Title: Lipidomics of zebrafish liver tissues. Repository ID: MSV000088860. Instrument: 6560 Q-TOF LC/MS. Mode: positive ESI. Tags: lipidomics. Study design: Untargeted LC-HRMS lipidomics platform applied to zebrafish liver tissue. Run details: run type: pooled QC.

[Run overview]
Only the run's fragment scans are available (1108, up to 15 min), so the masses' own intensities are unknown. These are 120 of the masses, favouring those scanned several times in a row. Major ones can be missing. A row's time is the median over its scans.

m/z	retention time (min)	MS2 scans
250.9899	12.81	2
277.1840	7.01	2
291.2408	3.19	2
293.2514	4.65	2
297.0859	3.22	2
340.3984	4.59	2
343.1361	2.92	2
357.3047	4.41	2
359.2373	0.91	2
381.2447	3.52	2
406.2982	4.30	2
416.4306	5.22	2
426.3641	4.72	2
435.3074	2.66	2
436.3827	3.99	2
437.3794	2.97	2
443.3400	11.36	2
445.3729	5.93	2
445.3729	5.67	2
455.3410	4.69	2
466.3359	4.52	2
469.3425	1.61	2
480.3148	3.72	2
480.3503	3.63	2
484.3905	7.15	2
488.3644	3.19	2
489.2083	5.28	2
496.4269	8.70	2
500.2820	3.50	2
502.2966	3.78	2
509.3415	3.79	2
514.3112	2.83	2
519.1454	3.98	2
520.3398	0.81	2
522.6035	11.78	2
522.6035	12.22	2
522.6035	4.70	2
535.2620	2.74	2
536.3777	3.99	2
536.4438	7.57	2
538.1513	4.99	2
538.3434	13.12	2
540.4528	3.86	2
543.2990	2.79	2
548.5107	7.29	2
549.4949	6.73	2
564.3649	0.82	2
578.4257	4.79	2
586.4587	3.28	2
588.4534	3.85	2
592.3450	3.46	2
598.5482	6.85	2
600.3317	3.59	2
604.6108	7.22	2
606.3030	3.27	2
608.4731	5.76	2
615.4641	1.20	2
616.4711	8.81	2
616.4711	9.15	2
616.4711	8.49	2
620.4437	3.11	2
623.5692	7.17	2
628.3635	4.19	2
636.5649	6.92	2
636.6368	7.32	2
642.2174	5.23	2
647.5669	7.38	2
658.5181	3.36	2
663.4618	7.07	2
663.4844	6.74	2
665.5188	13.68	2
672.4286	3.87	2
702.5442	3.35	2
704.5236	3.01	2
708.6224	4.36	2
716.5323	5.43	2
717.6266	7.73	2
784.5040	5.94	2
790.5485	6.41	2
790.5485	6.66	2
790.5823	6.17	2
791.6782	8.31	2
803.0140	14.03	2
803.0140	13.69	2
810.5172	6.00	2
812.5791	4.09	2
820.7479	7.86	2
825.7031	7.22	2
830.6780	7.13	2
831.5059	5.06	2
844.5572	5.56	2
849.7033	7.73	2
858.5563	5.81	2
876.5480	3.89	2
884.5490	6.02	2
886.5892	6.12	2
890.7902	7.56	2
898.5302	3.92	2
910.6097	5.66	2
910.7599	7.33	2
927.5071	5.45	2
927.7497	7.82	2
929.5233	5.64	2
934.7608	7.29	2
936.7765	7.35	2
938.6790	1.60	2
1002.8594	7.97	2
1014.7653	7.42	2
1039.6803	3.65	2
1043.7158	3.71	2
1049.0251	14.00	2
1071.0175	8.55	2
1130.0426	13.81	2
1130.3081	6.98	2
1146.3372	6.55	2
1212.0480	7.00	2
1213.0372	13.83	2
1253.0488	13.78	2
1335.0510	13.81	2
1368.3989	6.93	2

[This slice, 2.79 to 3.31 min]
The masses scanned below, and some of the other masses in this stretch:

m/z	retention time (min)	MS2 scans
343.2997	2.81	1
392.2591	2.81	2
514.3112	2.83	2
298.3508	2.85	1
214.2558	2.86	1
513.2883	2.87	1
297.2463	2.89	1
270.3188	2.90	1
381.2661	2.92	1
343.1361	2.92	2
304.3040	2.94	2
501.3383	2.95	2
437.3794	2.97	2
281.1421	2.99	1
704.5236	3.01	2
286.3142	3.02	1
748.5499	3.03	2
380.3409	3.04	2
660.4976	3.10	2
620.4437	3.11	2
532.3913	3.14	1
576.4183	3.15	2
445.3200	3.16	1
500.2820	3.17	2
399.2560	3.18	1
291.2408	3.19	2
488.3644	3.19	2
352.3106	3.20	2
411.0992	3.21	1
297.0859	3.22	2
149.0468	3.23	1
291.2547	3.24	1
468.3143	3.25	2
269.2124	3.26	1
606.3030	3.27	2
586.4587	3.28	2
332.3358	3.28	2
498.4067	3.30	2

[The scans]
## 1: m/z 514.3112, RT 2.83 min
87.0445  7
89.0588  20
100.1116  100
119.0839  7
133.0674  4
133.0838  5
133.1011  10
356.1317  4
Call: Small ions: 133.1011 C10H13+, 100.1116 C6H14N+, 89.0588 C4H9O2+, 87.0445 C4H7O2+. Often a marker: 89.0588 (polyethylene glycol unit); isomers are possible.

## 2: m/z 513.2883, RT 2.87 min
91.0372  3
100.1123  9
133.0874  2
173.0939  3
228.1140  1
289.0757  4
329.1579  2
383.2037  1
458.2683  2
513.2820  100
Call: Tentative composition C28H42NaO7+. Another ion of the same compound would help confirm this.

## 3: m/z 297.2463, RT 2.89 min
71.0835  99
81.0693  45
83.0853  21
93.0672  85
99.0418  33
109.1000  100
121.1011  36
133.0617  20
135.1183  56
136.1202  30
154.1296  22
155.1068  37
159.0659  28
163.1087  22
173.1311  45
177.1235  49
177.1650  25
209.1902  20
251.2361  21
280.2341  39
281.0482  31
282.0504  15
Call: Ion formula C18H33O3+; adduct and structure open. This scan alone may not settle the call. Much of the strong signal is not assigned to this ion.

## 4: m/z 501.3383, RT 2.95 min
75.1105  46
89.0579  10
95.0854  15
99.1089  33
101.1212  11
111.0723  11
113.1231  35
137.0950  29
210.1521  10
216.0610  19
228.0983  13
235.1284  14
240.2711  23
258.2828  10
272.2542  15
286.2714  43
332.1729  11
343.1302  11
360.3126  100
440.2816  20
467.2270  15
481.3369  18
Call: Mass differences fit C2H8NO4P to 360.3126. Small ions: 95.0854 C7H11+.

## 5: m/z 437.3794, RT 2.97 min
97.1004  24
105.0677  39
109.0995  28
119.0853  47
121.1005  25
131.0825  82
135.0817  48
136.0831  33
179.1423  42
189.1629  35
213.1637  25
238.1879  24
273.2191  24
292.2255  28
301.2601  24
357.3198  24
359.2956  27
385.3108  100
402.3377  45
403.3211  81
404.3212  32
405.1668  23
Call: Mass differences fit H2O + NH3 to 402.3377. Small ions: 121.1005 C9H13+, 119.0853 C9H11+, 97.1004 C7H13+.

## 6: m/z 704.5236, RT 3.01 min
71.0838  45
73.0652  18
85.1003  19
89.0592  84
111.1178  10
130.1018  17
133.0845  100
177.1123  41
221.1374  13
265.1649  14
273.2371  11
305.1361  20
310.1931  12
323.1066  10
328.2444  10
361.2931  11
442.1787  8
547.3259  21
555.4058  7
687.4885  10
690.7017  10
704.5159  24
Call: Ion C34H74NO13+, likely [M+NH4]+ of C34H70O13; structure open. Confidence 0.75.
Possible structures for C34H70O13 [M+NH4]+ (probability):
- CCCCCCCCCCOCCOCCOCCOCCOCCOCCOCCOCCOCCOCCOCCOCCO (0.38)
- something else (0.62)
Fragment ions:
- m/z 704.5159 precursor
- m/z 687.4885 C34H71O13+ (loss of NH3)
- m/z 361.2931 C20H41O5+
- m/z 310.1931 C21H26O2+•
- m/z 305.1361 C17H21O5+
- m/z 265.1649 C12H25O6+
- m/z 221.1374 C10H21O5+
- m/z 177.1123 C8H17O4+
- m/z 89.0592 C4H9O2+
- m/z 85.1003 C6H13+
- m/z 73.0652 C4H9O+

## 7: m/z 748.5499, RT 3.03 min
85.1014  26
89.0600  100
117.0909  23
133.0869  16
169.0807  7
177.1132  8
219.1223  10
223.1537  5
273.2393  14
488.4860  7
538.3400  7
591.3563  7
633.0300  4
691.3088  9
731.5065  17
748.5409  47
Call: Ion C36H78NO14+, likely [M+NH4]+ of C36H74O14; structure open. Confidence 0.93.
Possible structures for C36H74O14 [M+NH4]+ (probability):
- CCCCCCCCCCOCCOCCOCCOCCOCCOCCOCCOCCOCCOCCOCCOCCOCCO (0.38)
- something else (0.62)
Fragment ions:
- m/z 748.5409 precursor
- m/z 591.3563 C26H55O14+
- m/z 223.1537 C10H23O5+
- m/z 219.1223 C10H19O5+
- m/z 117.0909 C6H13O2+
- m/z 89.0600 C4H9O2+
- m/z 85.1014 C6H13+

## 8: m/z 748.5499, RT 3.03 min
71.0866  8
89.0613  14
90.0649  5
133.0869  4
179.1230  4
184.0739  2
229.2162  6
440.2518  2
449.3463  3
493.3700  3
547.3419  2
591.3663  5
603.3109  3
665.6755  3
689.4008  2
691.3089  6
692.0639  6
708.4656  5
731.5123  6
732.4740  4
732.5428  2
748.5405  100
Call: Ion formula C36H78NO14+; adduct and structure open. This scan alone may not settle the call.

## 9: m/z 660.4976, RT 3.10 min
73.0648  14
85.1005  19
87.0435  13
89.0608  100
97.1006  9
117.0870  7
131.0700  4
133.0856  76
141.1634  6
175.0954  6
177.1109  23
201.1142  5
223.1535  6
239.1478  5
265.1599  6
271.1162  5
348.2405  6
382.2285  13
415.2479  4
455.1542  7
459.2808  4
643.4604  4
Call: Ion formula C32H70NO12+; adduct and structure open. Confidence 1.00.
Fragment ions:
- m/z 459.2808 C20H43O11+
- m/z 271.1162 C13H19O6+
- m/z 265.1599 C19H21O+
- m/z 239.1478 C10H23O6+
- m/z 223.1535 C10H23O5+
- m/z 177.1109 C8H17O4+
- m/z 175.0954 C8H15O4+
- m/z 141.1634 C10H21+
- m/z 133.0856 C6H13O3+
- m/z 131.0700 C6H11O3+
- m/z 97.1006 C7H13+
- m/z 87.0435 C4H7O2+
- m/z 85.1005 C6H13+
- m/z 73.0648 C4H9O+

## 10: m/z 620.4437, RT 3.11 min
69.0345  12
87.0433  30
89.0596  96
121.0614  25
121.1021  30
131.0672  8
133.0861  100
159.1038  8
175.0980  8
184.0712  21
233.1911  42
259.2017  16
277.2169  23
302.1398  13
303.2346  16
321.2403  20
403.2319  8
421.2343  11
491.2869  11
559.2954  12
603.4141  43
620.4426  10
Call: Ion C32H62NO10+, likely [M+NH4]+ of C32H58O10; structure open. Confidence 0.89.
Possible structures for C32H58O10 [M+NH4]+ (probability):
- Igepal CA, CC(C)(C)CC(C)(C)c1ccc(OCCOCCOCCOCCOCCOCCOCCOCCOCCO)cc1 (0.48)
- CCCCCCCCc1ccc(OCCOCCOCCOCCOCCOCCOCCOCCOCCO)cc1 (0.17)
- CCCCCCCCc1ccccc1OCCOCCOCCOCCOCCOCCOCCOCCOCCO (0.03)
- something else (0.32)
Fragment ions:
- m/z 620.4426 precursor
- m/z 491.2869 C24H43O10+
- m/z 403.2319 C20H35O8+
- m/z 321.2403 C20H33O3+
- m/z 302.1398 C17H20NO4+
- m/z 277.2169 C18H29O2+
- m/z 233.1911 C16H25O+
- m/z 133.0861 C6H13O3+
- m/z 89.0596 C4H9O2+
- m/z 87.0433 C4H7O2+
- m/z 69.0345 C4H5O+

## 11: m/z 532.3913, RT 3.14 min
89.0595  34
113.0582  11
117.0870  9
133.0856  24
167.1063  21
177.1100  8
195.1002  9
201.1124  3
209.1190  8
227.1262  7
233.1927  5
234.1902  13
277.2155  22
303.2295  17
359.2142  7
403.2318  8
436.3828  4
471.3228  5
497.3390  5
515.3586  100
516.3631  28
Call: Tentatively CC(C)(C)CC(C)(C)c1ccc(OCCOCCOCCOCCOCCOCCOCCO)cc1 (C28H50O8, [M+NH4]+). This scan alone may not settle the call. Confidence 0.57.
Possible structures for C28H50O8 [M+NH4]+ (probability):
- CC(C)(C)CC(C)(C)c1ccc(OCCOCCOCCOCCOCCOCCOCCO)cc1 (0.57)
- something else (0.43)
Fragment ions:
- m/z 515.3586 C28H51O8+ (loss of NH3)
- m/z 403.2318 C20H35O8+
- m/z 277.2155 C18H29O2+
- m/z 227.1262 C12H19O4+
- m/z 195.1002 C11H15O3+
- m/z 167.1063 C10H15O2+

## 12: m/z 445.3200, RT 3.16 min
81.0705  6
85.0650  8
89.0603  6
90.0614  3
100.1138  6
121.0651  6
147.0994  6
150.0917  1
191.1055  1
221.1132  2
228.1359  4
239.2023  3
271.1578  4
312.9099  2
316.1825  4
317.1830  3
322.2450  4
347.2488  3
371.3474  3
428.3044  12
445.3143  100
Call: Small ions: 150.0917 C9H12NO+, 121.0651 C8H9O+, 89.0603 C4H9O2+, 81.0705 C6H9+. Often a marker: 89.0603 (polyethylene glycol unit); isomers are possible.

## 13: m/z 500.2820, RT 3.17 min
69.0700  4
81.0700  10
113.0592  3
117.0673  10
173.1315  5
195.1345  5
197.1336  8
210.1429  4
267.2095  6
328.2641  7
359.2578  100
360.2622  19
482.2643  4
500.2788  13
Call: LPE 20:5, C25H42NO7P, [M+H]+; lysophosphatidylethanolamine by its class-specific fragments. Double-bond position and branching are not determined.
Fragment ions:
- m/z 500.2788 precursor
- m/z 359.2578 C23H35O3+
- m/z 328.2641 C22H34NO+
- m/z 173.1315 C13H17+
- m/z 81.0700 C6H9+
- m/z 69.0700 C5H9+

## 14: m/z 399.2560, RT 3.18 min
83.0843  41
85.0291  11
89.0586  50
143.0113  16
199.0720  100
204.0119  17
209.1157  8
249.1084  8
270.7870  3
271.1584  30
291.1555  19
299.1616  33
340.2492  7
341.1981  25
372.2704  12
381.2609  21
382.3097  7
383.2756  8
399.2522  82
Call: Tentative composition C18H40O7P+. The call may need more than this one scan. Confidence 0.62.
Possible structures for C18H39O7P [M+H]+ (probability):
- Tri(butoxyethyl)phosphate, CCCCOCCOP(=O)(OCCOCCCC)OCCOCCCC (0.44)
- something else (0.56)
Fragment ions:
- m/z 399.2522 precursor
- m/z 299.1616 C12H28O6P+
- m/z 209.1157 C12H17O3+
- m/z 199.0720 C6H16O5P+
- m/z 89.0586 C4H9O2+
- m/z 85.0291 C4H5O2+

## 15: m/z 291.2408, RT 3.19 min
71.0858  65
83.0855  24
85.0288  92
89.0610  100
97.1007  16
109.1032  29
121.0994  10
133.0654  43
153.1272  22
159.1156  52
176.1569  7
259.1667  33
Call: Small ions: 97.1007 C7H13+, 85.0288 C4H5O2+, 83.0855 C6H11+, 71.0858 C5H11+.

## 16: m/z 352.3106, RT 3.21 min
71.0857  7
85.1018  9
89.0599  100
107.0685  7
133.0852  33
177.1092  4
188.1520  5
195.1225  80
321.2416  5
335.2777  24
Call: Small ions: 89.0599 C4H9O2+, 85.1018 C6H13+, 71.0857 C5H11+. Often a marker: 89.0599 (polyethylene glycol unit); isomers are possible.

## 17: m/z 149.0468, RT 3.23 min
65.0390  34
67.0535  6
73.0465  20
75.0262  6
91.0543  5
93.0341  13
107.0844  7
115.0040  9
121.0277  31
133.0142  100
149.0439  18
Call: Tentative composition C6H5N4O+. Confidence 0.85.
Fragment ions:
- m/z 149.0439 precursor
- m/z 121.0277 C5H3N3O+•

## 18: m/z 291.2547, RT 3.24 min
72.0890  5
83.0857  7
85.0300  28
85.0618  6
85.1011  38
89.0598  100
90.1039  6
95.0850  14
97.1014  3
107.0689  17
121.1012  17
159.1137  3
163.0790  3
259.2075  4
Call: Ion C16H35O4+, likely [M+H]+ of C16H34O4; structure open. Confidence 0.84.
Possible structures for C16H34O4 [M+H]+ (probability):
- 2-[2-(2-decoxyethoxy)ethoxy]ethanol, CCCCCCCCCCOCCOCCOCCO (0.16)
- something else (0.84)
Fragment ions:
- m/z 121.1012 C9H13+
- m/z 95.0850 C7H11+
- m/z 85.1011 C6H13+
- m/z 83.0857 C6H11+

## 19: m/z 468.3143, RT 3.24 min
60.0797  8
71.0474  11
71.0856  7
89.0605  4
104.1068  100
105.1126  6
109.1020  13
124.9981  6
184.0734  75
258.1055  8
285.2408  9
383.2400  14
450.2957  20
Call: Fragments are those of a lysophosphatidylcholine. Mass fits LPC 14:0, C22H46NO7P, as [M+H]+.
Fragment ions:
- m/z 450.2957 C22H45NO6P+ (loss of H2O)
- m/z 285.2408 C17H33O3+
- m/z 184.0734 C5H15NO4P+
- m/z 109.1020 C8H13+
- m/z 104.1068 C5H14NO+
- m/z 71.0856 C5H11+
- m/z 60.0797 C3H10N+

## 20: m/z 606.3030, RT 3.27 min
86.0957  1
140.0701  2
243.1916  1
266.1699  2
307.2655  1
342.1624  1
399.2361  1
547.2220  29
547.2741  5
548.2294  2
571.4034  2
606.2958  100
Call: Tentative composition C30H50KNO7P+. Another ion of the same compound would help confirm this. Confidence 0.58.
Fragment ions:
- m/z 606.2958 precursor
- m/z 547.2220 C27H41KO7P+ (loss of C3H9N)
- m/z 140.0701 C7H10NO2+
- m/z 86.0957 C5H12N+

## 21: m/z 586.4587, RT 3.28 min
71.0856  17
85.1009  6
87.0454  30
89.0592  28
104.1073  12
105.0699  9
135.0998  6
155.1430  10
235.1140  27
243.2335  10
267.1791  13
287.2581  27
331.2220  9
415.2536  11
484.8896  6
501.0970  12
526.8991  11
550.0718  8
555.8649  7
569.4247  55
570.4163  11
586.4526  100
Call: Ion formula C29H64NO10+; adduct and structure open. Confidence 0.98. Likely class: Organooxygen compounds. This scan alone may not settle the call.
Fragment ions:
- m/z 586.4526 precursor
- m/z 569.4247 C29H61O10+ (loss of NH3)
- m/z 415.2536 C18H39O10+
- m/z 287.2581 C17H35O3+
- m/z 267.1791 C12H27O6+
- m/z 155.1430 C10H19O+
- m/z 105.0699 C8H9+
- m/z 89.0592 C4H9O2+
- m/z 85.1009 C6H13+
- m/z 71.0856 C5H11+

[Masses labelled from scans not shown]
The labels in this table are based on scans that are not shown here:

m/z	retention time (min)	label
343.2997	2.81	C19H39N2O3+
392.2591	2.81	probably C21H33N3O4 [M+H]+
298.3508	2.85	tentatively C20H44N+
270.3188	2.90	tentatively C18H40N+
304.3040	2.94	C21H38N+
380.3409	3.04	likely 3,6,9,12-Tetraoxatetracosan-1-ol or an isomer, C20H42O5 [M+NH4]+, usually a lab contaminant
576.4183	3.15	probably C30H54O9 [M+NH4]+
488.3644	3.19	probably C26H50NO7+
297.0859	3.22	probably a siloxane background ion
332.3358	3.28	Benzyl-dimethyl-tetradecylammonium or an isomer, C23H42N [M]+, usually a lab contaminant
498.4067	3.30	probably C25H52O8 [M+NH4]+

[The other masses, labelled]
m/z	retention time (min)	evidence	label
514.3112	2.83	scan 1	unknown
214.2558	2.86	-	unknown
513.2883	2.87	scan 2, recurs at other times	tentatively C28H42NaO7+ (perhaps background, or a peak's tail)
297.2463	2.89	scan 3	probably C18H33O3+ (the spectrum may be mixed)
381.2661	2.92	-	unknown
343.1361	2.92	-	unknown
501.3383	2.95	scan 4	unknown
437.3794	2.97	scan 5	unknown
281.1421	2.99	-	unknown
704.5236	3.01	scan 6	probably C34H70O13 [M+NH4]+
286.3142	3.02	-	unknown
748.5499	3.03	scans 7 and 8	probably C36H74O14 [M+NH4]+
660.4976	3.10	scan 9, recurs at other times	C32H70NO12+ (perhaps background, or a peak's tail)
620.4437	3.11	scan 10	probably C32H58O10 [M+NH4]+
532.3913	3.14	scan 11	tentatively CC(C)(C)CC(C)(C)c1ccc(OCCOCCOCCOCCOCCOCCOCCO)cc1, C28H50O8 [M+NH4]+, usually a lab contaminant
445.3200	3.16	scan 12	unknown
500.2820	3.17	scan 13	LPE 20:5, C25H42NO7P [M+H]+
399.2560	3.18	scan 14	tentatively C18H40O7P+
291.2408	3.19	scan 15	unknown
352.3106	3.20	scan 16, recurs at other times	unknown (perhaps background, or a peak's tail)
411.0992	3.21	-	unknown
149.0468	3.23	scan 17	tentatively C6H5N4O+
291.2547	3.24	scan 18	probably C16H34O4 [M+H]+
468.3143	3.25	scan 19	LPC 14:0, C22H46NO7P [M+H]+
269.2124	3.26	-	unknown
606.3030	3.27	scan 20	tentatively C30H50KNO7P+
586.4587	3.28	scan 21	probably C29H64NO10+